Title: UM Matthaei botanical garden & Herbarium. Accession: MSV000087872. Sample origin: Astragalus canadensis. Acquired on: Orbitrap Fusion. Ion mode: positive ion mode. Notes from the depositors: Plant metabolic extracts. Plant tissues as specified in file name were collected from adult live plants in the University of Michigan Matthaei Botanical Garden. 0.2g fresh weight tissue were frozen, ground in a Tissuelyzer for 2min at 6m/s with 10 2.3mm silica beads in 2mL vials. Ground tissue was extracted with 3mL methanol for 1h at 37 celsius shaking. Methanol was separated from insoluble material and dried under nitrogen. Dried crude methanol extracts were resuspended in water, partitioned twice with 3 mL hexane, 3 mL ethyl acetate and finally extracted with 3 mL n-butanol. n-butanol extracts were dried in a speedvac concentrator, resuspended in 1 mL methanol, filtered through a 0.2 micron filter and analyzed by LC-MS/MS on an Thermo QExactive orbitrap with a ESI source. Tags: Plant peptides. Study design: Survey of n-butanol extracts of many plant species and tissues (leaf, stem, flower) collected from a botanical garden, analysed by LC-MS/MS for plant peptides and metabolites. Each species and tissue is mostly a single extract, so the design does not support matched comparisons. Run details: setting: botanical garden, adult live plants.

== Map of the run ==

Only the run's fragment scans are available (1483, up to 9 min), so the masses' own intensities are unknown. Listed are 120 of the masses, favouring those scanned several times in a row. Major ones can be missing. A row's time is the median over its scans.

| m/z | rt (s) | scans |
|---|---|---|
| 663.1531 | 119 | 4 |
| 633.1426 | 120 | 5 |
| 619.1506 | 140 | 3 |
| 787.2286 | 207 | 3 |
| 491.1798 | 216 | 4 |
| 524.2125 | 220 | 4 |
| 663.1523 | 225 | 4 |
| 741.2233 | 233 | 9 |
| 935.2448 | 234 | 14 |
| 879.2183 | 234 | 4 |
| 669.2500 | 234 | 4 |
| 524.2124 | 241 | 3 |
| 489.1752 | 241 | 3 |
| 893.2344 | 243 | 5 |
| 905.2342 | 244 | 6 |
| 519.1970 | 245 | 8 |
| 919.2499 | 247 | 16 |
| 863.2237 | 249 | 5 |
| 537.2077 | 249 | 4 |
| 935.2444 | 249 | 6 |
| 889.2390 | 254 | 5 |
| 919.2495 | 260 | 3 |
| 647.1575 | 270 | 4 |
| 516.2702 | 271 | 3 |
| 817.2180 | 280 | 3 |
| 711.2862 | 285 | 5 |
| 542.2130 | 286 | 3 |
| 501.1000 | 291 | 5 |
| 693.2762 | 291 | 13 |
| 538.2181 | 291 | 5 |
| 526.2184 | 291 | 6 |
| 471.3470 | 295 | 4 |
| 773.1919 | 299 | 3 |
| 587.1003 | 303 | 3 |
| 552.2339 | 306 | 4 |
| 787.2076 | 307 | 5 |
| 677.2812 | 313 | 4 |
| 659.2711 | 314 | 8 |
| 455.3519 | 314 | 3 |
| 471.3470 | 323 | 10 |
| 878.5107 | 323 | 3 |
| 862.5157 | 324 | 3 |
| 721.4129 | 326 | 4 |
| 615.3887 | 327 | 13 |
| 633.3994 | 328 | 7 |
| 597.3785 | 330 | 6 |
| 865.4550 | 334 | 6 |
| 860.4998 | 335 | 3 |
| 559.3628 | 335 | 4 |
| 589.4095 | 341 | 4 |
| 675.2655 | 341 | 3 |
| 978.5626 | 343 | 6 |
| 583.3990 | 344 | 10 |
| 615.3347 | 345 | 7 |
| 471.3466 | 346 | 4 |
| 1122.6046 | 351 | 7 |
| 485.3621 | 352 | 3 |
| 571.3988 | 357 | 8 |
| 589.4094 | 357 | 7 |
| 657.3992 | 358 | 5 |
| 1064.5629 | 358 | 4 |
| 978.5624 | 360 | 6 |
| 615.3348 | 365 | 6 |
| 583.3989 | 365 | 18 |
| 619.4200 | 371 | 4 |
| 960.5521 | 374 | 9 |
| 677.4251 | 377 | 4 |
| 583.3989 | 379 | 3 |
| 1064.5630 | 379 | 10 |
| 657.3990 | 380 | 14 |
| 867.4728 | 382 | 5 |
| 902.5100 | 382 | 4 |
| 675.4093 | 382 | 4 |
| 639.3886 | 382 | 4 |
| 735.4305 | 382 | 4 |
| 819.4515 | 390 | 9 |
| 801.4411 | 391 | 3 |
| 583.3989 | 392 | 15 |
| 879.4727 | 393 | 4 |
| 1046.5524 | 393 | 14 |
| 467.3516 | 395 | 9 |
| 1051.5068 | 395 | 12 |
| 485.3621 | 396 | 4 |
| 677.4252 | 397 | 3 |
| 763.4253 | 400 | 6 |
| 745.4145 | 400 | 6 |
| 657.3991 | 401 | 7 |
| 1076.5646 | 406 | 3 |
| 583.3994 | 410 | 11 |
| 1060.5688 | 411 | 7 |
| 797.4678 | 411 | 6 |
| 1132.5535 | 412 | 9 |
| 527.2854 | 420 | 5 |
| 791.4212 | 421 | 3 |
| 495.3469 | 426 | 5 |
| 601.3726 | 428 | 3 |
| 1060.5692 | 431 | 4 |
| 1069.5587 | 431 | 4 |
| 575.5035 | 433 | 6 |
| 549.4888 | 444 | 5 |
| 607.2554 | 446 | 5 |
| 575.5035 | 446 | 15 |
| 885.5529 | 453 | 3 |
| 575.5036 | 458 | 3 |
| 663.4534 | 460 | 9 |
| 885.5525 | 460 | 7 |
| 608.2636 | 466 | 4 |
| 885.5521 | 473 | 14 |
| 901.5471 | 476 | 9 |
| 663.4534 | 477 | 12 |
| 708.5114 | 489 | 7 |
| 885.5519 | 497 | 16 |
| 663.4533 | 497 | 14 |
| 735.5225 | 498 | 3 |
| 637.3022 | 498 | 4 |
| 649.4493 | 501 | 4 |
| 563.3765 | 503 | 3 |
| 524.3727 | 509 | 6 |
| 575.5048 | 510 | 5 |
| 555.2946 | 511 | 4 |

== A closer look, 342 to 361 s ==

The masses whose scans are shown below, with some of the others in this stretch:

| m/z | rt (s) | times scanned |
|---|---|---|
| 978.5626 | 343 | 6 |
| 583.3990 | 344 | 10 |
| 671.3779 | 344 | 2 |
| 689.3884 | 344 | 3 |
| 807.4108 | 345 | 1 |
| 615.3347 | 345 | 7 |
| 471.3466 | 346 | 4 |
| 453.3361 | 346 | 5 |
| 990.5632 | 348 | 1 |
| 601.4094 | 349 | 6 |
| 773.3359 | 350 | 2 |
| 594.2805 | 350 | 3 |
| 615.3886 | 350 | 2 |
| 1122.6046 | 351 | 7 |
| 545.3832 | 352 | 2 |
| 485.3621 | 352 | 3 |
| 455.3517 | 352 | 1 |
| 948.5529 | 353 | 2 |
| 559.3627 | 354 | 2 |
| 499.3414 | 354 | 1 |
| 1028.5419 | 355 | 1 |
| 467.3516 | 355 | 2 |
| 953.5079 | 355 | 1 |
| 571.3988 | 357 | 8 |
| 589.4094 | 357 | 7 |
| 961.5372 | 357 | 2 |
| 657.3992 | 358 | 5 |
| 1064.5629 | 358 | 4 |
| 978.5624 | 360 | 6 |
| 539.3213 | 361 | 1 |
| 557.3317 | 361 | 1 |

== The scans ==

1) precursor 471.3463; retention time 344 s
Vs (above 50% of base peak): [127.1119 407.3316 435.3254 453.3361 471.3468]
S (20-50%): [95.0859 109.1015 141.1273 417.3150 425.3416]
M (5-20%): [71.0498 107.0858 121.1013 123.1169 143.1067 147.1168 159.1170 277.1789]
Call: The ion is C30H47O4+.
Fragment ions: 71.0498: C4H7O+; 95.0859: C7H11+; 107.0858: C8H11+; 109.1015: C8H13+; 121.1013: C9H13+; 127.1119: C8H15O+; 141.1273: C9H17O+; 143.1067: C8H15O2+; 147.1168: C11H15+; 159.1170: C12H15+; 407.3316: C29H43O+; 417.3150: C30H41O+; 425.3416: C29H45O2+; 435.3254: C30H43O2+; 453.3361: C30H45O3+; 471.3468: precursor

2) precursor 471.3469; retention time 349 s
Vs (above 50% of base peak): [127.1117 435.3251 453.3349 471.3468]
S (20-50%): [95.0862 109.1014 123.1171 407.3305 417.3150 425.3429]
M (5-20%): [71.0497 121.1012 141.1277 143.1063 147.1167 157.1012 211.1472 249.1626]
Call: The ion is C30H47O4+.
Fragment ions: 71.0497: C4H7O+; 95.0862: C7H11+; 109.1014: C8H13+; 121.1012: C9H13+; 127.1117: C8H15O+; 141.1277: C9H17O+; 143.1063: C8H15O2+; 147.1167: C11H15+; 157.1012: C12H13+; 407.3305: C29H43O+; 417.3150: C30H41O+; 425.3429: C29H45O2+; 435.3251: C30H43O2+; 471.3468: precursor

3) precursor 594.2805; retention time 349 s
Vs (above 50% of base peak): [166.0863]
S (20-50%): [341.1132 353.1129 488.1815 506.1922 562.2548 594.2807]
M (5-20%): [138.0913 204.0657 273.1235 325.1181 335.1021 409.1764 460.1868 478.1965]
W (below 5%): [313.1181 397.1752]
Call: Tentative composition C32H40N3O8+.
Fragment ions: 138.0913: C8H12NO+; 166.0863: C9H12NO2+; 204.0657: C11H10NO3+; 273.1235: C15H17N2O3+; 313.1181: C17H17N2O4+; 325.1181: C18H17N2O4+; 335.1021: C19H15N2O4+; 341.1132: C18H17N2O5+; 353.1129: C19H17N2O5+; 397.1752: C22H25N2O5+; 409.1764: C23H25N2O5+; 460.1868: C26H26N3O5+; 478.1965: C26H28N3O6+; 506.1922: C27H28N3O7+; 562.2548: C31H36N3O7+; 594.2807: precursor

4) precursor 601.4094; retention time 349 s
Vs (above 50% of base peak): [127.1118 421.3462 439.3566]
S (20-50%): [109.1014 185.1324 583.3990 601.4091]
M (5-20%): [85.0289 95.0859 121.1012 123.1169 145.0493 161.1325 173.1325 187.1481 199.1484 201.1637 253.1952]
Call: The ion is C36H57O7+.
Fragment ions: 85.0289: C4H5O2+; 95.0859: C7H11+; 109.1014: C8H13+; 121.1012: C9H13+; 127.1118: C8H15O+; 145.0493: C6H9O4+; 161.1325: C12H17+; 173.1325: C13H17+; 185.1324: C14H17+; 187.1481: C14H19+; 199.1484: C15H19+; 201.1637: C15H21+; 253.1952: C19H25+; 421.3462: C30H45O+; 439.3566: C30H47O2+; 583.3990: C36H55O6+; 601.4091: precursor

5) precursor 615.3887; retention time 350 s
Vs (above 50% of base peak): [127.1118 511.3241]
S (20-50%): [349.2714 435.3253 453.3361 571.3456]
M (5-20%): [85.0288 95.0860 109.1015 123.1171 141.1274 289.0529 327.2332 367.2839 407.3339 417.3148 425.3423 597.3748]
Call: The ion is C36H55O8+.
Fragment ions: 85.0288: C4H5O2+; 95.0860: C7H11+; 109.1015: C8H13+; 127.1118: C8H15O+; 141.1274: C9H17O+; 327.2332: C22H31O2+; 367.2839: C22H39O4+; 407.3339: C29H43O+; 417.3148: C30H41O+; 425.3423: C29H45O2+; 435.3253: C30H43O2+; 453.3361: C30H45O3+; 511.3241: C35H43O3+

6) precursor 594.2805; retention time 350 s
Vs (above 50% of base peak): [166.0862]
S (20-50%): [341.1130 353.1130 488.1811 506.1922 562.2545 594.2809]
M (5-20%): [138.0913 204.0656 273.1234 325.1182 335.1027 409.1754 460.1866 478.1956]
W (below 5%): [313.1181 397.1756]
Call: Tentative composition C32H40N3O8+.
Fragment ions: 138.0913: C8H12NO+; 166.0862: C9H12NO2+; 204.0656: C11H10NO3+; 273.1234: C15H17N2O3+; 313.1181: C17H17N2O4+; 325.1182: C18H17N2O4+; 335.1027: C19H15N2O4+; 341.1130: C18H17N2O5+; 353.1130: C19H17N2O5+; 397.1756: C22H25N2O5+; 409.1754: C23H25N2O5+; 460.1866: C26H26N3O5+; 506.1922: C27H28N3O7+; 562.2545: C31H36N3O7+; 594.2809: precursor

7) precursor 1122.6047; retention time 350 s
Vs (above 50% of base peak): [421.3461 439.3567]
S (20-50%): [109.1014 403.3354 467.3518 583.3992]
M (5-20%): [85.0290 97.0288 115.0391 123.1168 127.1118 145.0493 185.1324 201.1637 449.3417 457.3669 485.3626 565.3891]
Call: C54H92NO23+; most likely C54H88O23 as [M+NH4]+. No structure assigned.
Fragment ions: 85.0290: C4H5O2+; 97.0288: C5H5O2+; 109.1014: C8H13+; 115.0391: C5H7O3+; 127.1118: C8H15O+; 145.0493: C6H9O4+; 185.1324: C14H17+; 201.1637: C15H21+; 403.3354: C30H43+; 421.3461: C30H45O+; 439.3567: C30H47O2+; 449.3417: C31H45O2+; 457.3669: C30H49O3+; 467.3518: C31H47O3+; 485.3626: C31H49O4+

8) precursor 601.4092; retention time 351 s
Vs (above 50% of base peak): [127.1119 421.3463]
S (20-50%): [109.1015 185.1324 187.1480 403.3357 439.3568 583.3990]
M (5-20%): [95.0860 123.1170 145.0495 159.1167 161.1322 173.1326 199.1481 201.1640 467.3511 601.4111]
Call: The ion is C36H57O7+.
Fragment ions: 95.0860: C7H11+; 109.1015: C8H13+; 127.1119: C8H15O+; 145.0495: C6H9O4+; 159.1167: C12H15+; 161.1322: C12H17+; 173.1326: C13H17+; 185.1324: C14H17+; 187.1480: C14H19+; 199.1481: C15H19+; 201.1640: C15H21+; 403.3357: C30H43+; 421.3463: C30H45O+; 439.3568: C30H47O2+; 467.3511: C31H47O3+; 583.3990: C36H55O6+; 601.4111: precursor

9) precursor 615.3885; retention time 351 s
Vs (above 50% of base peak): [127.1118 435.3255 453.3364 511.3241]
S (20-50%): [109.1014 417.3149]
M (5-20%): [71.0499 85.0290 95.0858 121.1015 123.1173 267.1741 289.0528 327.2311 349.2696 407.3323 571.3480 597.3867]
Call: The ion is C36H55O8+.
Fragment ions: 71.0499: C4H7O+; 85.0290: C4H5O2+; 95.0858: C7H11+; 109.1014: C8H13+; 121.1015: C9H13+; 127.1118: C8H15O+; 267.1741: C19H23O+; 327.2311: C22H31O2+; 407.3323: C29H43O+; 417.3149: C30H41O+; 435.3255: C30H43O2+; 453.3364: C30H45O3+; 511.3241: C35H43O3+

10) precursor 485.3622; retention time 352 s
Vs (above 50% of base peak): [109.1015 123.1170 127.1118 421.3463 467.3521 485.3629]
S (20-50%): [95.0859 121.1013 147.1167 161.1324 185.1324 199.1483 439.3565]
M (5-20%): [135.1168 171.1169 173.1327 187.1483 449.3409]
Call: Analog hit: Elemonic acid | CC(C)=CCCC(C(=O)O)C1CCC2(C)C3=C(CCC12C)C1(C)CCC(=O)C(C)(C)C1CC3 | [M+H]+ | delta +30.0106 | +CH2O. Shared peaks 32, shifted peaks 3. That gives C31H48O4 ([M+H]+). The scaffold is a hypothesis.
Fragment ions: 95.0859: C7H11+; 109.1015: C8H13+; 121.1013: C9H13+; 127.1118: C8H15O+; 135.1168: C10H15+; 147.1167: C11H15+; 161.1324: C12H17+; 173.1327: C13H17+; 185.1324: C14H17+; 187.1483: C14H19+; 199.1483: C15H19+; 439.3565: C30H47O2+; 449.3409: C31H45O2+; 467.3521: C31H47O3+; 485.3629: precursor

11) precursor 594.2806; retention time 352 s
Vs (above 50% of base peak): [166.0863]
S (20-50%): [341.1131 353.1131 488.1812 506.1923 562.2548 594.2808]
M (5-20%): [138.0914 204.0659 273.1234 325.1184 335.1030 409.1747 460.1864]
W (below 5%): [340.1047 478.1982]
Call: Tentative composition C32H40N3O8+.
Fragment ions: 138.0914: C8H12NO+; 166.0863: C9H12NO2+; 204.0659: C11H10NO3+; 273.1234: C15H17N2O3+; 325.1184: C18H17N2O4+; 335.1030: C19H15N2O4+; 340.1047: C15H18NO8+; 341.1131: C18H17N2O5+; 353.1131: C19H17N2O5+; 460.1864: C26H26N3O5+; 478.1982: C26H28N3O6+; 506.1923: C27H28N3O7+; 562.2548: C31H36N3O7+; 594.2808: precursor

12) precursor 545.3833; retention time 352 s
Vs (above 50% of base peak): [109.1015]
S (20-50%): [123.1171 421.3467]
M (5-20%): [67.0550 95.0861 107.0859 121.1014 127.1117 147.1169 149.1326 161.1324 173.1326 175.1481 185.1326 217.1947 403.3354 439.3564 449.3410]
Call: The ion is C33H53O6+.
Fragment ions: 67.0550: C5H7+; 95.0861: C7H11+; 107.0859: C8H11+; 109.1015: C8H13+; 121.1014: C9H13+; 127.1117: C8H15O+; 147.1169: C11H15+; 149.1326: C11H17+; 161.1324: C12H17+; 173.1326: C13H17+; 175.1481: C13H19+; 185.1326: C14H17+; 217.1947: C16H25+; 403.3354: C30H43+; 421.3467: C30H45O+; 439.3564: C30H47O2+; 449.3410: C31H45O2+

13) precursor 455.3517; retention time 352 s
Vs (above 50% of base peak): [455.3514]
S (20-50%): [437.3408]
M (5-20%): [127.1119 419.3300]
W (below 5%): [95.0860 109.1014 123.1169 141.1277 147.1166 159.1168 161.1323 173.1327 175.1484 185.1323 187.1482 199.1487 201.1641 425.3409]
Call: The ion is C30H47O3+.
Fragment ions: 95.0860: C7H11+; 109.1014: C8H13+; 127.1119: C8H15O+; 141.1277: C9H17O+; 147.1166: C11H15+; 159.1168: C12H15+; 161.1323: C12H17+; 173.1327: C13H17+; 175.1484: C13H19+; 185.1323: C14H17+; 187.1482: C14H19+; 199.1487: C15H19+; 201.1641: C15H21+; 419.3300: C30H43O+; 425.3409: C29H45O2+; 437.3408: C30H45O2+; 455.3514: precursor

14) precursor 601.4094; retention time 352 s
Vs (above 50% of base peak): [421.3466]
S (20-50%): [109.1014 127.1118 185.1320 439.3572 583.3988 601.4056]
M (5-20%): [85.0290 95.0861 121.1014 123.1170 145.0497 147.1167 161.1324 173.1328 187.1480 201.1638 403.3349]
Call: The ion is C36H57O7+.
Fragment ions: 85.0290: C4H5O2+; 95.0861: C7H11+; 109.1014: C8H13+; 121.1014: C9H13+; 127.1118: C8H15O+; 145.0497: C6H9O4+; 147.1167: C11H15+; 161.1324: C12H17+; 173.1328: C13H17+; 185.1320: C14H17+; 187.1480: C14H19+; 201.1638: C15H21+; 403.3349: C30H43+; 421.3466: C30H45O+; 439.3572: C30H47O2+; 583.3988: C36H55O6+; 601.4056: precursor

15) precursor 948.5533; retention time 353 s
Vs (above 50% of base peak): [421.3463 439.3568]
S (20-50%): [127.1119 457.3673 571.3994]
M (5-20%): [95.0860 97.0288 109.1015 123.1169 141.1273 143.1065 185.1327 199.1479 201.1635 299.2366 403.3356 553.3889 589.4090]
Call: C47H82NO18+; most likely C47H78O18 as [M+NH4]+. No structure assigned.
Fragment ions: 95.0860: C7H11+; 97.0288: C5H5O2+; 109.1015: C8H13+; 127.1119: C8H15O+; 141.1273: C9H17O+; 143.1065: C8H15O2+; 185.1327: C14H17+; 199.1479: C15H19+; 201.1635: C15H21+; 299.2366: C21H31O+; 403.3356: C30H43+; 421.3463: C30H45O+; 439.3568: C30H47O2+; 457.3673: C30H49O3+; 571.3994: C35H55O6+; 589.4090: C35H57O7+

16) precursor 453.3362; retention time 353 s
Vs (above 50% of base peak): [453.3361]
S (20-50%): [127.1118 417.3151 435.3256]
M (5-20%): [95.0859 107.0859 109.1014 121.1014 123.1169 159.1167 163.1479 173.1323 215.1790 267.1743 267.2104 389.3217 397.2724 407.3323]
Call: The ion is C30H45O3+.
Fragment ions: 95.0859: C7H11+; 107.0859: C8H11+; 109.1014: C8H13+; 121.1014: C9H13+; 127.1118: C8H15O+; 159.1167: C12H15+; 163.1479: C12H19+; 173.1323: C13H17+; 215.1790: C16H23+; 267.1743: C19H23O+; 267.2104: C20H27+; 389.3217: C29H41+; 407.3323: C29H43O+; 417.3151: C30H41O+; 435.3256: C30H43O2+; 453.3361: precursor

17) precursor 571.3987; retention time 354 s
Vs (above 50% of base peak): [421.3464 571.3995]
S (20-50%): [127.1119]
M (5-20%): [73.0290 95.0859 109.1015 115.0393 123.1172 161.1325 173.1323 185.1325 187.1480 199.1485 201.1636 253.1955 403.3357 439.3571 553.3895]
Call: The ion is C35H55O6+.
Fragment ions: 73.0290: C3H5O2+; 95.0859: C7H11+; 109.1015: C8H13+; 115.0393: C5H7O3+; 127.1119: C8H15O+; 161.1325: C12H17+; 173.1323: C13H17+; 185.1325: C14H17+; 187.1480: C14H19+; 199.1485: C15H19+; 201.1636: C15H21+; 253.1955: C19H25+; 403.3357: C30H43+; 421.3464: C30H45O+; 439.3571: C30H47O2+; 553.3895: C35H53O5+; 571.3995: precursor

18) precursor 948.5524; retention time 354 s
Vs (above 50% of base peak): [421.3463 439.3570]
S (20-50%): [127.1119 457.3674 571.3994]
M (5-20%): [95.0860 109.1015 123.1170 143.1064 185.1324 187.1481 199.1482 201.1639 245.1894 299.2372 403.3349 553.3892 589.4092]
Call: C47H82NO18+; most likely C47H78O18 as [M+NH4]+. No structure assigned. Likely class: Steroids and steroid derivatives.
Fragment ions: 95.0860: C7H11+; 109.1015: C8H13+; 127.1119: C8H15O+; 143.1064: C8H15O2+; 185.1324: C14H17+; 187.1481: C14H19+; 199.1482: C15H19+; 201.1639: C15H21+; 245.1894: C17H25O+; 299.2372: C21H31O+; 403.3349: C30H43+; 421.3463: C30H45O+; 439.3570: C30H47O2+; 457.3674: C30H49O3+; 571.3994: C35H55O6+; 589.4092: C35H57O7+

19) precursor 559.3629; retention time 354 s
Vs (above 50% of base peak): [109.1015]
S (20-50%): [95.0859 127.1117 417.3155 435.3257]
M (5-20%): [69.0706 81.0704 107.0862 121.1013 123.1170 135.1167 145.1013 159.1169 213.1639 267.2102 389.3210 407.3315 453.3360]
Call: The ion is C33H51O7+.
Fragment ions: 69.0706: C5H9+; 81.0704: C6H9+; 95.0859: C7H11+; 107.0862: C8H11+; 109.1015: C8H13+; 121.1013: C9H13+; 127.1117: C8H15O+; 135.1167: C10H15+; 145.1013: C11H13+; 159.1169: C12H15+; 213.1639: C16H21+; 267.2102: C20H27+; 389.3210: C29H41+; 407.3315: C29H43O+; 417.3155: C30H41O+; 435.3257: C30H43O2+; 453.3360: C30H45O3+

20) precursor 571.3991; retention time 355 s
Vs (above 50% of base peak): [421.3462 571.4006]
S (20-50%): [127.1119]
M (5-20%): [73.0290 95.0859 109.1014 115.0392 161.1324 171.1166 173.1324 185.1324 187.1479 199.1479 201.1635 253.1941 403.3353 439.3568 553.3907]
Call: The ion is C35H55O6+.
Fragment ions: 73.0290: C3H5O2+; 95.0859: C7H11+; 109.1014: C8H13+; 115.0392: C5H7O3+; 127.1119: C8H15O+; 161.1324: C12H17+; 171.1166: C13H15+; 173.1324: C13H17+; 185.1324: C14H17+; 187.1479: C14H19+; 199.1479: C15H19+; 201.1635: C15H21+; 403.3353: C30H43+; 421.3462: C30H45O+; 439.3568: C30H47O2+; 553.3907: C35H53O5+; 571.4006: precursor

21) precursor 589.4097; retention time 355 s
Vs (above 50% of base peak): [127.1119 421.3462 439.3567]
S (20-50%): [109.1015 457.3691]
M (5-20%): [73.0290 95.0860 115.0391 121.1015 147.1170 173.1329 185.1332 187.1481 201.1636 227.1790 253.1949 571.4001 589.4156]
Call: The ion is C35H57O7+.
Fragment ions: 73.0290: C3H5O2+; 95.0860: C7H11+; 109.1015: C8H13+; 115.0391: C5H7O3+; 121.1015: C9H13+; 127.1119: C8H15O+; 147.1170: C11H15+; 173.1329: C13H17+; 185.1332: C14H17+; 187.1481: C14H19+; 201.1636: C15H21+; 227.1790: C17H23+; 253.1949: C19H25+; 421.3462: C30H45O+; 439.3567: C30H47O2+; 457.3691: C30H49O3+; 571.4001: C35H55O6+; 589.4156: precursor

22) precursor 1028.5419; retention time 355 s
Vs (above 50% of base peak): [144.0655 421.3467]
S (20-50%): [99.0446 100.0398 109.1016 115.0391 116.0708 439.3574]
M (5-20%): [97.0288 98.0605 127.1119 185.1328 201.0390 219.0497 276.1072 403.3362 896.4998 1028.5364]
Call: Tentative composition C51H82NO20+.
Fragment ions: 97.0288: C5H5O2+; 99.0446: C5H7O2+; 109.1016: C8H13+; 115.0391: C5H7O3+; 127.1119: C8H15O+; 185.1328: C14H17+; 201.0390: C8H9O6+; 219.0497: C8H11O7+; 276.1072: C11H18NO7+; 403.3362: C30H43+; 421.3467: C30H45O+; 439.3574: C30H47O2+; 1028.5364: precursor

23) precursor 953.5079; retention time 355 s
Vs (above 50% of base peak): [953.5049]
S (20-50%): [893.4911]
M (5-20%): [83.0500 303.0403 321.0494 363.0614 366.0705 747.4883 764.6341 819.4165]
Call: Elutes with scan 15, and the two masses fit one molecule, C47H78O18, as [M+NH4]+ there and [M+Na]+ here. So this ion is probably C47H78NaO18+.
Fragment ions: 83.0500: C5H7O+; 819.4165: C41H64NaO15+; 953.5049: precursor

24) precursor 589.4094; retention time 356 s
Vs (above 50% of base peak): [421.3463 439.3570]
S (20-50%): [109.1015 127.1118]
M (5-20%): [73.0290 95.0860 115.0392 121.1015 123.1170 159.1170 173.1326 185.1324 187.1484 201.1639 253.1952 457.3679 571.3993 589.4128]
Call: The ion is C35H57O7+.
Fragment ions: 73.0290: C3H5O2+; 95.0860: C7H11+; 109.1015: C8H13+; 115.0392: C5H7O3+; 121.1015: C9H13+; 127.1118: C8H15O+; 159.1170: C12H15+; 173.1326: C13H17+; 185.1324: C14H17+; 187.1484: C14H19+; 201.1639: C15H21+; 253.1952: C19H25+; 421.3463: C30H45O+; 439.3570: C30H47O2+; 457.3679: C30H49O3+; 571.3993: C35H55O6+; 589.4128: precursor

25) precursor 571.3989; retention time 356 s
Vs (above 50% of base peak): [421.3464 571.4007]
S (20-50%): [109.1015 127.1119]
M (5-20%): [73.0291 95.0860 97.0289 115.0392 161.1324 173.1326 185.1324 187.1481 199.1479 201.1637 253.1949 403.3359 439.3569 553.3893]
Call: The ion is C35H55O6+.
Fragment ions: 73.0291: C3H5O2+; 95.0860: C7H11+; 97.0289: C5H5O2+; 109.1015: C8H13+; 115.0392: C5H7O3+; 127.1119: C8H15O+; 161.1324: C12H17+; 173.1326: C13H17+; 185.1324: C14H17+; 187.1481: C14H19+; 199.1479: C15H19+; 201.1637: C15H21+; 253.1949: C19H25+; 403.3359: C30H43+; 421.3464: C30H45O+; 439.3569: C30H47O2+; 553.3893: C35H53O5+; 571.4007: precursor

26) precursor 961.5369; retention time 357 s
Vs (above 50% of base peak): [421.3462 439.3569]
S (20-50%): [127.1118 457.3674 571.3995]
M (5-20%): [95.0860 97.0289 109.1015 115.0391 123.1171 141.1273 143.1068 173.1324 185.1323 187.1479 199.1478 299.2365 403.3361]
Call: C48H81O19+; most likely C48H80O19 as [M+H]+. No structure assigned. Likely class: Steroids and steroid derivatives.
Fragment ions: 95.0860: C7H11+; 97.0289: C5H5O2+; 109.1015: C8H13+; 115.0391: C5H7O3+; 127.1118: C8H15O+; 141.1273: C9H17O+; 143.1068: C8H15O2+; 173.1324: C13H17+; 185.1323: C14H17+; 187.1479: C14H19+; 199.1478: C15H19+; 299.2365: C21H31O+; 403.3361: C30H43+; 421.3462: C30H45O+; 439.3569: C30H47O2+; 457.3674: C30H49O3+; 571.3995: C35H55O6+

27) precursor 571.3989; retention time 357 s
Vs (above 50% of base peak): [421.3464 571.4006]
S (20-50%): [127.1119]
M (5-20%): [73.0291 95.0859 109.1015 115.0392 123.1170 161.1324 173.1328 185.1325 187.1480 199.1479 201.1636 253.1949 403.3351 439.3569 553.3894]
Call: The ion is C35H55O6+.
Fragment ions: 73.0291: C3H5O2+; 95.0859: C7H11+; 109.1015: C8H13+; 115.0392: C5H7O3+; 127.1119: C8H15O+; 161.1324: C12H17+; 173.1328: C13H17+; 185.1325: C14H17+; 187.1480: C14H19+; 199.1479: C15H19+; 201.1636: C15H21+; 253.1949: C19H25+; 403.3351: C30H43+; 421.3464: C30H45O+; 439.3569: C30H47O2+; 553.3894: C35H53O5+; 571.4006: precursor

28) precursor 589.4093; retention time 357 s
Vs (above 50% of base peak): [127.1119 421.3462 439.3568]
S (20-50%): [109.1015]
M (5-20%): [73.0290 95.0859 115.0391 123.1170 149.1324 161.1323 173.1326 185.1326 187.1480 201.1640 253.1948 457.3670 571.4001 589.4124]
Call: The ion is C35H57O7+.
Fragment ions: 73.0290: C3H5O2+; 95.0859: C7H11+; 109.1015: C8H13+; 115.0391: C5H7O3+; 127.1119: C8H15O+; 149.1324: C11H17+; 161.1323: C12H17+; 173.1326: C13H17+; 185.1326: C14H17+; 187.1480: C14H19+; 201.1640: C15H21+; 253.1948: C19H25+; 421.3462: C30H45O+; 439.3568: C30H47O2+; 457.3670: C30H49O3+; 571.4001: C35H55O6+; 589.4124: precursor

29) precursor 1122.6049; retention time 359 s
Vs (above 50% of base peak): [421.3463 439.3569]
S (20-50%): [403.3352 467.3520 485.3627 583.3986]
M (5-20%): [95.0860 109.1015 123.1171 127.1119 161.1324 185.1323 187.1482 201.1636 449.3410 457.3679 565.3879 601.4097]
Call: C54H92NO23+; most likely C54H88O23 as [M+NH4]+. No structure assigned.
Fragment ions: 95.0860: C7H11+; 109.1015: C8H13+; 127.1119: C8H15O+; 161.1324: C12H17+; 185.1323: C14H17+; 187.1482: C14H19+; 201.1636: C15H21+; 403.3352: C30H43+; 421.3463: C30H45O+; 439.3569: C30H47O2+; 449.3410: C31H45O2+; 457.3679: C30H49O3+; 467.3520: C31H47O3+; 485.3627: C31H49O4+

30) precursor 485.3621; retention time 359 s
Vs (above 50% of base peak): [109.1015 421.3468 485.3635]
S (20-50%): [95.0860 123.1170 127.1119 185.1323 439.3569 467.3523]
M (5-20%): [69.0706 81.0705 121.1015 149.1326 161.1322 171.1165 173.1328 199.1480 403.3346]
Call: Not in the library, but it fragments like Dehydroeburicoic acid (C=C(CCC(C(=O)O)C1CCC2(C)C3=CCC4C(C)(CCC(O)C4(C)C)C3=CCC12C)C(C)C) offset by +15.9949 = +O. 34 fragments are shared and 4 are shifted. So [M+H]+ of C31H48O4. The link is tentative.
Fragment ions: 69.0706: C5H9+; 81.0705: C6H9+; 95.0860: C7H11+; 109.1015: C8H13+; 121.1015: C9H13+; 149.1326: C11H17+; 161.1322: C12H17+; 171.1165: C13H15+; 173.1328: C13H17+; 185.1323: C14H17+; 199.1480: C15H19+; 421.3468: C30H45O+; 439.3569: C30H47O2+; 467.3523: C31H47O3+; 485.3635: precursor

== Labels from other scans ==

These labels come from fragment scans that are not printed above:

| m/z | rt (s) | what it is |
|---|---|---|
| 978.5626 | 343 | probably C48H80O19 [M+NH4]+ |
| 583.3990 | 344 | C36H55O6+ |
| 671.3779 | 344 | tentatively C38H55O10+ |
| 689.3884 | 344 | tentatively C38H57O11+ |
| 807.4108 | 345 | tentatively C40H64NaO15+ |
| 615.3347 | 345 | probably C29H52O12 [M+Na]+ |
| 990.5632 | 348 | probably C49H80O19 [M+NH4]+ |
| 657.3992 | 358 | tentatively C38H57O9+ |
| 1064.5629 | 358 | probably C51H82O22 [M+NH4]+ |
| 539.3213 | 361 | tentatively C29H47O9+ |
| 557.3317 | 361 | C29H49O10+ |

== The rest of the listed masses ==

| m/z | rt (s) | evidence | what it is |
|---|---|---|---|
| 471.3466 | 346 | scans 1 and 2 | C30H47O4+ |
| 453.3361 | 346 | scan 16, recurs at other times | C30H45O3+ (perhaps background, or a peak's tail) |
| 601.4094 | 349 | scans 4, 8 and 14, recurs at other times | C36H57O7+ (perhaps background, or a peak's tail) |
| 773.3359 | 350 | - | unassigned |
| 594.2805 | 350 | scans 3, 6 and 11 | tentatively C32H40N3O8+ |
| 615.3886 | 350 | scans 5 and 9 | C36H55O8+ |
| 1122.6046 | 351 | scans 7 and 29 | probably C54H88O23 [M+NH4]+ |
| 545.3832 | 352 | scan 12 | C33H53O6+ |
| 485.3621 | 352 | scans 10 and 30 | probably C31H48O4 [M+H]+ |
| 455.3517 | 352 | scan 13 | C30H47O3+ |
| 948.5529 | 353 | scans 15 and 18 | probably C47H78O18 [M+NH4]+ |
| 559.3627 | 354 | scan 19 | C33H51O7+ |
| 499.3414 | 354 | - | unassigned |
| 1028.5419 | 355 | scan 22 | tentatively C51H82NO20+ |
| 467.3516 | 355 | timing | probably [M+H-H2O]+ of the molecule that gives 485.3621 (C31H48O4) |
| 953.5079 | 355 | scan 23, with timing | probably [M+Na]+ of the molecule that gives 948.5529 (C47H78O18) |
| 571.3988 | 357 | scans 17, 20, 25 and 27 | C35H55O6+ |
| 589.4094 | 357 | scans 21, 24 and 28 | C35H57O7+ |
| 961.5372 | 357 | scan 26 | probably C48H80O19 [M+H]+ |
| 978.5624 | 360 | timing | probably [M+NH4]+ of the molecule that gives 961.5372 (C48H80O19) |

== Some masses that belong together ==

- At 352 s, 2 masses probably come from one molecule, C31H48O4: 485.3621 [M+H]+ and 467.3516 [M+H-H2O]+.
- At 353 s, 2 masses probably come from one molecule, C47H78O18: 948.5529 [M+NH4]+ and 953.5079 [M+Na]+.
- At 357 s, 2 masses probably come from one molecule, C48H80O19: 961.5372 [M+H]+ and 978.5624 [M+NH4]+.